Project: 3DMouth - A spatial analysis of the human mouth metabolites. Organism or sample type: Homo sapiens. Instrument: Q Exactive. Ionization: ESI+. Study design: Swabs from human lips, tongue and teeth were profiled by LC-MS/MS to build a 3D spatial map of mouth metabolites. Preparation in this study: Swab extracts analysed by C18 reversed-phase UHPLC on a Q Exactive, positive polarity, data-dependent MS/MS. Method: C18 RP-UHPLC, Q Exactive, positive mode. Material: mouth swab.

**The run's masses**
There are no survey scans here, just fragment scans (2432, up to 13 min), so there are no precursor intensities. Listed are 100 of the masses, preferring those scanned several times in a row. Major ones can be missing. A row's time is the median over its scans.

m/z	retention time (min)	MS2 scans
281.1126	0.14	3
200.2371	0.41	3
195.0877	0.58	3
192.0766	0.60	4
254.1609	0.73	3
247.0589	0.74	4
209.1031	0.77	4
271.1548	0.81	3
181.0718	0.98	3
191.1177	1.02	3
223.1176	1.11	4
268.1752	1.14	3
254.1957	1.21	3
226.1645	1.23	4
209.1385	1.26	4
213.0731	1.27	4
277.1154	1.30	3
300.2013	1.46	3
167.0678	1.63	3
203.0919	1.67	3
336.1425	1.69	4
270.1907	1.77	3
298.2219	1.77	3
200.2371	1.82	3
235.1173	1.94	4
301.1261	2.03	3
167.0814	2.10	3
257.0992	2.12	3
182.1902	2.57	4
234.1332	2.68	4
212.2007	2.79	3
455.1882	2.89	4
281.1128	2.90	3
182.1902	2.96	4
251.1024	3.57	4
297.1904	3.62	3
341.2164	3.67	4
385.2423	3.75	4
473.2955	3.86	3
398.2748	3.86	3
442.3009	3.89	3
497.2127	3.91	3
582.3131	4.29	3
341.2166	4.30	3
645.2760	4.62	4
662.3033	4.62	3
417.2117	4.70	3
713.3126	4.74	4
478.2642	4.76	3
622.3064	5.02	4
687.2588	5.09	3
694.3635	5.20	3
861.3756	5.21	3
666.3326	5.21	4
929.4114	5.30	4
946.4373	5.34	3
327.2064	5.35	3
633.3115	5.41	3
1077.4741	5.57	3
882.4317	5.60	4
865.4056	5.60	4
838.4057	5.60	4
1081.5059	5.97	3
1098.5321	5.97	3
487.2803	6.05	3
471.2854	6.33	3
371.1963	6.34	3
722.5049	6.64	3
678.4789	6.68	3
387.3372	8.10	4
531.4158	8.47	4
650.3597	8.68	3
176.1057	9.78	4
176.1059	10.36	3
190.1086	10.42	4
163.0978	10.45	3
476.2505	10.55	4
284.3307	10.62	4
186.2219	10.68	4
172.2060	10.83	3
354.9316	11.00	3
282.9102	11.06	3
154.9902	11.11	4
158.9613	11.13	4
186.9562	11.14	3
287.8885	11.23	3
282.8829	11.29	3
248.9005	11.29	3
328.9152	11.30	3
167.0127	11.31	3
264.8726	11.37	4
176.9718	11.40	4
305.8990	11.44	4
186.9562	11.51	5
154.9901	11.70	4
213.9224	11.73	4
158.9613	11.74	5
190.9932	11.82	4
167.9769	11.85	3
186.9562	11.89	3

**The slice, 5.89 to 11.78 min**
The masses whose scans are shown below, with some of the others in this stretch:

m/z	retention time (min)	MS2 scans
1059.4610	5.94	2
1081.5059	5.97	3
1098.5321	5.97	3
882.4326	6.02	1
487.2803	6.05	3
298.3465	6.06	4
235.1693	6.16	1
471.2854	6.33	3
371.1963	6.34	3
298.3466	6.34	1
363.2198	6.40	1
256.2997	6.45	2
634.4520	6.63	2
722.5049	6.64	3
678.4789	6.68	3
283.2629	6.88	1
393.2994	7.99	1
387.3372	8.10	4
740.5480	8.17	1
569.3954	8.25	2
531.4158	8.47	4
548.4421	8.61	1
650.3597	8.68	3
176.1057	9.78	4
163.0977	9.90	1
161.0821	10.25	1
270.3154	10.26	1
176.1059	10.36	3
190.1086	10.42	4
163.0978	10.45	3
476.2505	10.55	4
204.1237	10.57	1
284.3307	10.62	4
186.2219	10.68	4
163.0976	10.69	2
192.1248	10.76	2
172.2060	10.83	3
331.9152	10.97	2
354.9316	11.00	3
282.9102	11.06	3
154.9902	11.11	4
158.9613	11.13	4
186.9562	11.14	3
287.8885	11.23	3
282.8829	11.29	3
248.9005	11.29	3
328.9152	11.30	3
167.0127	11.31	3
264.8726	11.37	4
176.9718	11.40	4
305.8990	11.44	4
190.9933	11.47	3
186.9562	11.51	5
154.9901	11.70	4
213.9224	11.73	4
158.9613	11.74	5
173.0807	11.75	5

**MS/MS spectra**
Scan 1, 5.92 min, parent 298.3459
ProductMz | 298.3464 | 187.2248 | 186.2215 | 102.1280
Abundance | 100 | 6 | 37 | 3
Composition C20H44N+; not identified further. Likely class: Organonitrogen compounds.
Peaks:
- 298.3464 C20H44N+ (precursor)
- 186.2215 C12H28N+ (loss of C8H16)
- 102.1280 C6H16N+ (loss of C14H28)

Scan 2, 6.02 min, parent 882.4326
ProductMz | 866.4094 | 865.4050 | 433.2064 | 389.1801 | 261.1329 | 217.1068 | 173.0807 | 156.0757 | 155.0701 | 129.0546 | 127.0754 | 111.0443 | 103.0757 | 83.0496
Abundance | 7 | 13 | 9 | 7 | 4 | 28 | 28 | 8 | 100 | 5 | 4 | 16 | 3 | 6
Ion C40H68NO20+, likely [M+NH4]+ of C40H64O20; structure open.
Peaks:
- 866.4094 C39H64NO20+ (loss of CH4)
- 865.4050 C40H65O20+ (loss of NH3)
- 217.1068 C10H17O5+
- 173.0807 C8H13O4+
- 129.0546 C6H9O3+
- 111.0443 C6H7O2+
- 83.0496 C5H7O+

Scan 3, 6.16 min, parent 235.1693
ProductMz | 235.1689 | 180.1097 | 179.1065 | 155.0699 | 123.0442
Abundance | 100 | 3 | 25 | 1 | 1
Best structure, with high confidence: 3,5-Ditert-butyl-4-hydroxybenzaldehyde, CC(C)(C)c1cc(C=O)cc(C(C)(C)C)c1O (C15H22O2, [M+H]+).
Peaks:
- 235.1689 C15H23O2+ (precursor)
- 179.1065 C11H15O2+ (*c1cc(C=O)cc(C(C)(C)C)c1O)
- 123.0442 C7H7O2+ (loss of C8H16)
Possible structures for C15H22O2 [M+H]+ (probability):
- 3,5-Ditert-butyl-4-hydroxybenzaldehyde, CC(C)(C)c1cc(C=O)cc(C(C)(C)C)c1O 91%
- 3,5-Di-tert-butylsalicylaldehyde, CC(C)(C)c1cc(C=O)c(O)c(C(C)(C)C)c1 5%
- other 4%

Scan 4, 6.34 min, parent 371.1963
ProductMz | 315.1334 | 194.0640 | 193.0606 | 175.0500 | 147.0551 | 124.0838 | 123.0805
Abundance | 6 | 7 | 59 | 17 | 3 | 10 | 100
Ion C21H27N2O4+, likely [M+H]+ of C21H26N2O4; structure open.
Peaks:
- 315.1334 C17H19N2O4+ (loss of C4H8)
- 193.0606 C9H9N2O3+ (loss of C12H18O)
- 175.0500 C9H7N2O2+ (loss of C12H20O2)
- 123.0805 C8H11O+

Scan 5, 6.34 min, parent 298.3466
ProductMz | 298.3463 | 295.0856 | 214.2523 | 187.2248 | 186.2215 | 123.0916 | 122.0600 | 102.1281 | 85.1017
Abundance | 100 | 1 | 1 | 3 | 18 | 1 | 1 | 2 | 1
Composition C20H44N+; not identified further. Likely class: Organonitrogen compounds.
Peaks:
- 298.3463 C20H44N+ (precursor)
- 186.2215 C12H28N+ (loss of C8H16)
- 102.1281 C6H16N+ (loss of C14H28)

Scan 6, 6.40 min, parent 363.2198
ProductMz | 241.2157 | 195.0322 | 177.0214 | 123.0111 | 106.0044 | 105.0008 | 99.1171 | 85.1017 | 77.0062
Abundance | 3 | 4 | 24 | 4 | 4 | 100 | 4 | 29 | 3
Ion C18H35O5S+, likely [M+H]+ of C18H34O5S; structure open. Likely class: Carboxylic acids and derivatives.
Peaks:
- 177.0214 C6H9O4S+ (loss of C12H26O)
- 123.0111 C3H7O3S+
- 105.0008 C3H5O2S+
- 85.1017 C6H13+
Possible structures for C18H34O5S [M+H]+ (probability):
- CCCCCCCCCCCCOC(=O)CCS(=O)CCC(=O)O (in silico) 12%
- other 88%

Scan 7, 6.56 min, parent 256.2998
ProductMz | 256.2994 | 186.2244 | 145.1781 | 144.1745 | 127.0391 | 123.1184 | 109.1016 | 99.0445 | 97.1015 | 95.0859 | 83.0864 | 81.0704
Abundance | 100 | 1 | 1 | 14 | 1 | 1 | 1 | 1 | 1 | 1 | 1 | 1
Composition C17H38N+; not identified further. Likely class: Organonitrogen compounds.
Peaks:
- 256.2994 C17H38N+ (precursor)
- 144.1745 C9H22N+ (loss of C8H16)
- 97.1015 C7H13+
- 83.0864 C6H11+

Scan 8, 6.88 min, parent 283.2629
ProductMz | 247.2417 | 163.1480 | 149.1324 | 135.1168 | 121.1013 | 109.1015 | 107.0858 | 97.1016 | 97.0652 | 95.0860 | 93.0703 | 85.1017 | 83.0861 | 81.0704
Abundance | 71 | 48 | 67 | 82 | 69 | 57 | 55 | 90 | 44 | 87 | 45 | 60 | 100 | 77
Composition C18H35O2+; not identified further.
Peaks:
- 247.2417 C18H31+ (loss of 2 H2O)
- 149.1324 C11H17+
- 135.1168 C10H15+
- 121.1013 C9H13+
- 109.1015 C8H13+ (loss of C10H22O2)
- 107.0858 C8H11+
- 97.1016 C7H13+ (loss of C11H22O2)
- 97.0652 C6H9O+ (loss of C12H26O)
- 95.0860 C7H11+ (loss of C11H24O2)
- 93.0703 C7H9+
- 85.1017 C6H13+ (loss of C12H22O2)
- 83.0861 C6H11+
- 81.0704 C6H9+

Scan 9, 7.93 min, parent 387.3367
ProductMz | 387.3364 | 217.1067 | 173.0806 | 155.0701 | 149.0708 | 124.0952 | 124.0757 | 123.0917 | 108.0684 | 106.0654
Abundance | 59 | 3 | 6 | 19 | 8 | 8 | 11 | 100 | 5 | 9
Ion C25H43N2O+, likely [M+H]+ of C25H42N2O; structure open. Likely class: Benzene and substituted derivatives.
Peaks:
- 387.3364 C25H43N2O+ (precursor)
- 149.0708 C8H9N2O+
- 124.0757 C7H10NO+
- 123.0917 C7H11N2+
- 106.0654 C7H8N+

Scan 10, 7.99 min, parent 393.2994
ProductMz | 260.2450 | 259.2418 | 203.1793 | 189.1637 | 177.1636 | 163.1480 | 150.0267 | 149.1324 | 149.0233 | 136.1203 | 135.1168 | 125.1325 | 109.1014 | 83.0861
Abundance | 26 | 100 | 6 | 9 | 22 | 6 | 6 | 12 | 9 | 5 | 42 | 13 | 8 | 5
Ion C24H41O4+, likely [M+H]+ of C24H40O4; structure open. Likely class: Prenol lipids.
Peaks:
- 259.2418 C19H31+ (loss of C5H10O4)
- 203.1793 C15H23+ (loss of C9H18O4)
- 189.1637 C14H21+
- 177.1636 C13H21+
- 163.1480 C12H19+
- 149.1324 C11H17+
- 149.0233 C8H5O3+
- 135.1168 C10H15+
- 125.1325 C9H17+
- 109.1014 C8H13+
- 83.0861 C6H11+

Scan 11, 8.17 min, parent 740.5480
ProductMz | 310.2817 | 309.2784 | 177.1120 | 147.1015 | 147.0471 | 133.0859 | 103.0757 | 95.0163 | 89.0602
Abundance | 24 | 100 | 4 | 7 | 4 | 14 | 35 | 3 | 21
Ion C38H78NO12+, likely [M+NH4]+ of C38H74O12; structure open. Likely class: Fatty Acyls.
Peaks:
- 309.2784 C20H37O2+
- 177.1120 C8H17O4+
- 147.1015 C7H15O3+
- 103.0757 C5H11O2+
- 89.0602 C4H9O2+
Possible structures for C38H74O12 [M+NH4]+ (probability):
- CCCCCCCCC=CCCCCCCCC(=O)OCCOCCOCCOCCOCCOCCOCCOCCOCCOCCO (in silico) 22%
- other 78%

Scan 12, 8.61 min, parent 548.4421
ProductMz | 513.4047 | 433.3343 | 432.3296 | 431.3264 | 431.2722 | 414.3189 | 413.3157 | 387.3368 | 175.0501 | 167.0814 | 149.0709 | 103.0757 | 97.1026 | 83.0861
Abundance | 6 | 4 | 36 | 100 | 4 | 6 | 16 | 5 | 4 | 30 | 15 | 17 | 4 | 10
Ion C32H58N3O4+, likely [M+NH4]+ of C32H54N2O4; structure open.
Peaks:
- 513.4047 C32H53N2O3+ (loss of H2O + NH3)
- 431.3264 C26H43N2O3+ (loss of C6H15NO)
- 387.3368 C25H43N2O+ (loss of C7H15NO3)
- 167.0814 C8H11N2O2+
- 149.0709 C8H9N2O+
- 103.0757 C5H11O2+
- 97.1026 C7H13+
- 83.0861 C6H11+

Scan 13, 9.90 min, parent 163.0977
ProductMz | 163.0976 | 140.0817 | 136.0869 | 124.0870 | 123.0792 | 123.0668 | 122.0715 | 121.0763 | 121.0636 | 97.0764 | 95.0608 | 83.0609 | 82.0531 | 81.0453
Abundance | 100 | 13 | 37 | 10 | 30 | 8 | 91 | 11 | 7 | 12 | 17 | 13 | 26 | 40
Composition C8H11N4+; not identified further.
Peaks:
- 163.0976 C8H11N4+ (precursor)
- 136.0869 C7H10N3+ (loss of HCN)
- 124.0870 C6H10N3+ (loss of C2HN)
- 123.0668 C5H7N4+ (loss of C3H4)
- 122.0715 C6H8N3+ (loss of C2H3N)
- 121.0763 C7H9N2+ (loss of CH2N2)
- 97.0764 C5H9N2+ (loss of C3H2N2)
- 95.0608 C5H7N2+ (loss of C3H4N2)
- 83.0609 C4H7N2+ (loss of C4H4N2)
- 81.0453 C4H5N2+ (loss of C4H6N2)

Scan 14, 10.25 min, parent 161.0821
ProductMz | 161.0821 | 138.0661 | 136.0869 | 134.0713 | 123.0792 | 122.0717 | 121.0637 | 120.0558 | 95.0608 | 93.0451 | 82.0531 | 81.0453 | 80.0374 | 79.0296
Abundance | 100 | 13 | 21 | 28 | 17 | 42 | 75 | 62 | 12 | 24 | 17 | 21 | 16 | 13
Composition C8H9N4+; not identified further.
Peaks:
- 161.0821 C8H9N4+ (precursor)
- 134.0713 C7H8N3+ (loss of HCN)
- 122.0717 C6H8N3+ (loss of C2HN)
- 120.0558 C6H6N3+ (loss of C2H3N)
- 95.0608 C5H7N2+ (loss of C3H2N2)
- 93.0451 C5H5N2+ (loss of C3H4N2)
- 81.0453 C4H5N2+ (loss of C4H4N2)
- 79.0296 C4H3N2+ (loss of C4H6N2)

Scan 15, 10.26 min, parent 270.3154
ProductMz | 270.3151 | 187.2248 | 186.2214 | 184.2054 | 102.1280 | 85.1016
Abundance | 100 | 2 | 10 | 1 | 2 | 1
Composition C18H40N+; not identified further.
Peaks:
- 270.3151 C18H40N+ (precursor)
- 186.2214 C12H28N+ (loss of C6H12)
- 184.2054 C12H26N+ (loss of C6H14)
- 102.1280 C6H16N+ (loss of C12H24)
- 85.1016 C6H13+ (loss of C12H27N)

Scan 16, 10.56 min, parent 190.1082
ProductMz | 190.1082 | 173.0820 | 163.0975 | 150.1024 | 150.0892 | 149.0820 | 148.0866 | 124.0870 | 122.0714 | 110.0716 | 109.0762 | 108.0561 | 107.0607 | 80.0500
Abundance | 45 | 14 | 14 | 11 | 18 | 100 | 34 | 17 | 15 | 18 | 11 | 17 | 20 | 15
Composition C9H12N5+; not identified further.
Peaks:
- 190.1082 C9H12N5+ (precursor)
- 173.0820 C9H9N4+ (loss of NH3)
- 163.0975 C8H11N4+ (loss of HCN)
- 150.1024 C8H12N3+ (loss of CN2)
- 149.0820 C7H9N4+ (loss of C2H3N)
- 148.0866 C8H10N3+ (loss of CH2N2)
- 124.0870 C6H10N3+ (loss of C3H2N2)
- 122.0714 C6H8N3+ (loss of C3H4N2)
- 110.0716 C5H8N3+ (loss of C4H4N2)
- 109.0762 C6H9N2+ (loss of C3H3N3)
- 108.0561 C5H6N3+ (loss of C4H6N2)
- 107.0607 C6H7N2+ (loss of C3H5N3)
- 80.0500 C5H6N+ (loss of C4H6N4)

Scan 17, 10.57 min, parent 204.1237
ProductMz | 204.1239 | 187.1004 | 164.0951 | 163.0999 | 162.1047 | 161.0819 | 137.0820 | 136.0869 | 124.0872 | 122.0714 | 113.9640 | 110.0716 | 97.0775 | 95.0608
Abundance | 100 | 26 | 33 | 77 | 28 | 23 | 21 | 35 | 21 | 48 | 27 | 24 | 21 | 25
Composition C10H14N5+; not identified further.
Peaks:
- 204.1239 C10H14N5+ (precursor)
- 187.1004 C10H11N4+ (loss of NH3)
- 164.0951 C7H10N5+ (loss of C3H4)
- 163.0999 C8H11N4+ (loss of C2H3N)
- 162.1047 C9H12N3+ (loss of CH2N2)
- 161.0819 C8H9N4+ (loss of C2H5N)
- 137.0820 C6H9N4+ (loss of C4H5N)
- 136.0869 C7H10N3+ (loss of C3H4N2)
- 124.0872 C6H10N3+ (loss of C4H4N2)
- 122.0714 C6H8N3+ (loss of C4H6N2)
- 110.0716 C5H8N3+ (loss of C5H6N2)
- 97.0775 C5H9N2+ (loss of C5H5N3)
- 95.0608 C5H7N2+ (loss of C5H7N3)

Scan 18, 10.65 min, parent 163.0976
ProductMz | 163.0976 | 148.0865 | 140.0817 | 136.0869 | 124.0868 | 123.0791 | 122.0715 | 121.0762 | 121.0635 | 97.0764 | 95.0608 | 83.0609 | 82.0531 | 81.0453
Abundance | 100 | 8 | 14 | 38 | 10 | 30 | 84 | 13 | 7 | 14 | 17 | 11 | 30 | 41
Composition C8H11N4+; not identified further.
Peaks:
- 163.0976 C8H11N4+ (precursor)
- 136.0869 C7H10N3+ (loss of HCN)
- 124.0868 C6H10N3+ (loss of C2HN)
- 122.0715 C6H8N3+ (loss of C2H3N)
- 121.0762 C7H9N2+ (loss of CH2N2)
- 97.0764 C5H9N2+ (loss of C3H2N2)
- 95.0608 C5H7N2+ (loss of C3H4N2)
- 83.0609 C4H7N2+ (loss of C4H4N2)
- 81.0453 C4H5N2+ (loss of C4H6N2)

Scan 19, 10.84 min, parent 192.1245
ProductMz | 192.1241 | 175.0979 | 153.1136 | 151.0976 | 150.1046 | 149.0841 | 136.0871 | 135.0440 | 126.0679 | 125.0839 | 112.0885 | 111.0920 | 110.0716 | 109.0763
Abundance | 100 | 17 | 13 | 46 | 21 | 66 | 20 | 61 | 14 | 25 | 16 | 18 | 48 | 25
Composition C9H14N5+; not identified further.
Peaks:
- 192.1241 C9H14N5+ (precursor)
- 175.0979 C9H11N4+ (loss of NH3)
- 153.1136 C7H13N4+ (loss of C2HN)
- 151.0976 C7H11N4+ (loss of C2H3N)
- 150.1046 C8H12N3+ (loss of CH2N2)
- 149.0841 C7H9N4+ (loss of C2H5N)
- 136.0871 C7H10N3+ (loss of C2H4N2)
- 125.0839 C5H9N4+ (loss of C4H5N)
- 112.0885 C5H10N3+ (loss of C4H4N2)
- 111.0920 C6H11N2+ (loss of C3H3N3)
- 110.0716 C5H8N3+ (loss of C4H6N2)
- 109.0763 C6H9N2+ (loss of C3H5N3)

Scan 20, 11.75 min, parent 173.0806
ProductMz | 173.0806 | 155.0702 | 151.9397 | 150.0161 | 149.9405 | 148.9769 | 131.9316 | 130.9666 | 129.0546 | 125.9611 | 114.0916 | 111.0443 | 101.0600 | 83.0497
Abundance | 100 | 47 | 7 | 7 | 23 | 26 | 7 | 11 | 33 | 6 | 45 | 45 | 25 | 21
Composition C8H13O4+; not identified further. Possibly formed in the source.
Peaks:
- 173.0806 C8H13O4+ (precursor)
- 129.0546 C6H9O3+ (loss of C2H4O)
- 111.0443 C6H7O2+ (loss of C2H6O2)
- 101.0600 C5H9O2+ (loss of C3H4O2)
- 83.0497 C5H7O+ (loss of C3H6O3)

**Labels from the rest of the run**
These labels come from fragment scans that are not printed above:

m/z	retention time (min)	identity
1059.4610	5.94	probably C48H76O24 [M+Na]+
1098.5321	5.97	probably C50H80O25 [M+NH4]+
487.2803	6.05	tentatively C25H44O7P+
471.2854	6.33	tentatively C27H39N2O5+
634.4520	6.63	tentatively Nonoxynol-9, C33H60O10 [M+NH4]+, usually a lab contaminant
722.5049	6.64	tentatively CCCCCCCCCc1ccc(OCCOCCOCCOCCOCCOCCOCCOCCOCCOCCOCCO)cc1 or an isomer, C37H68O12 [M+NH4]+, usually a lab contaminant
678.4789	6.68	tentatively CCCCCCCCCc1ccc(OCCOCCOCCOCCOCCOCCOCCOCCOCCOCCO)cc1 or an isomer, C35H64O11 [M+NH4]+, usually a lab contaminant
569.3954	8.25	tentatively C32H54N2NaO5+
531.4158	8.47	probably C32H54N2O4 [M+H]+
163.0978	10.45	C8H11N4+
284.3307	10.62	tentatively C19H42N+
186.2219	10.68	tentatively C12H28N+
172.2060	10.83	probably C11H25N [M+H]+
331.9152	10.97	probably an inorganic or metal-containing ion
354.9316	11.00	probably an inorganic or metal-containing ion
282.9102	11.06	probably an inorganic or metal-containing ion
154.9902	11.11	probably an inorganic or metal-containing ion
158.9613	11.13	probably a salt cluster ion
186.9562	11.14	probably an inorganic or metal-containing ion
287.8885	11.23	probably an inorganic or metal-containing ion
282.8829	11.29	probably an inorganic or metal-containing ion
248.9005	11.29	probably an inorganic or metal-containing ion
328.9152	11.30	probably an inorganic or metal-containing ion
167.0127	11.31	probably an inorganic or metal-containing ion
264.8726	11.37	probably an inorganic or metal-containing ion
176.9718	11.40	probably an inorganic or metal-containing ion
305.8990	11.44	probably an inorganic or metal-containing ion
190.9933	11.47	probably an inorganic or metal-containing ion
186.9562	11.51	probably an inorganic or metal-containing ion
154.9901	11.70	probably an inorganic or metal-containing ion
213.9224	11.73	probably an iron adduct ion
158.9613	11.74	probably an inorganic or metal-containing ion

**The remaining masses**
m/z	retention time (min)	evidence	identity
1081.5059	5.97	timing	probably [M+H]+ of the molecule that gives 1098.5321 (C50H80O25)
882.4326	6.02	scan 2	probably C40H64O20 [M+NH4]+
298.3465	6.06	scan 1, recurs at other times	C20H44N+ (perhaps background, or a peak's tail)
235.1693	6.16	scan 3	3,5-Ditert-butyl-4-hydroxybenzaldehyde, C15H22O2 [M+H]+, usually a lab contaminant
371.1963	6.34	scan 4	probably C21H26N2O4 [M+H]+
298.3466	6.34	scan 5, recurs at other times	C20H44N+ (perhaps background, or a peak's tail)
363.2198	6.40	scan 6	probably C18H34O5S [M+H]+
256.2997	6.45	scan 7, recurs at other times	C17H38N+ (perhaps background, or a peak's tail)
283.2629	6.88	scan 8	C18H35O2+
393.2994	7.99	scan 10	probably C24H40O4 [M+H]+
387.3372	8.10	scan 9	probably C25H42N2O [M+H]+
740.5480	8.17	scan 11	probably C38H74O12 [M+NH4]+
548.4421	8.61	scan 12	probably C32H54N2O4 [M+NH4]+
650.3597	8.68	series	likely a PEG-type polymer or detergent, one of a series with steps of C2H4O
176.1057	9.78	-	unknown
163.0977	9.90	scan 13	C8H11N4+
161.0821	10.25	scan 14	C8H9N4+
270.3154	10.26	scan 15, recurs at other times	C18H40N+ (perhaps background, or a peak's tail)
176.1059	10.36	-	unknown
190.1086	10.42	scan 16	C9H12N5+
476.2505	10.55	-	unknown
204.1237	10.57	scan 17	C10H14N5+
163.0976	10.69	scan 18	C8H11N4+
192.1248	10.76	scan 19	C9H14N5+
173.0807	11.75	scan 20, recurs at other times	C8H13O4+ (perhaps background, or a peak's tail)

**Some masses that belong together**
- At 5.97 min, 2 masses probably come from one molecule, C50H80O25: 1098.5321 [M+NH4]+ and 1081.5059 [M+H]+.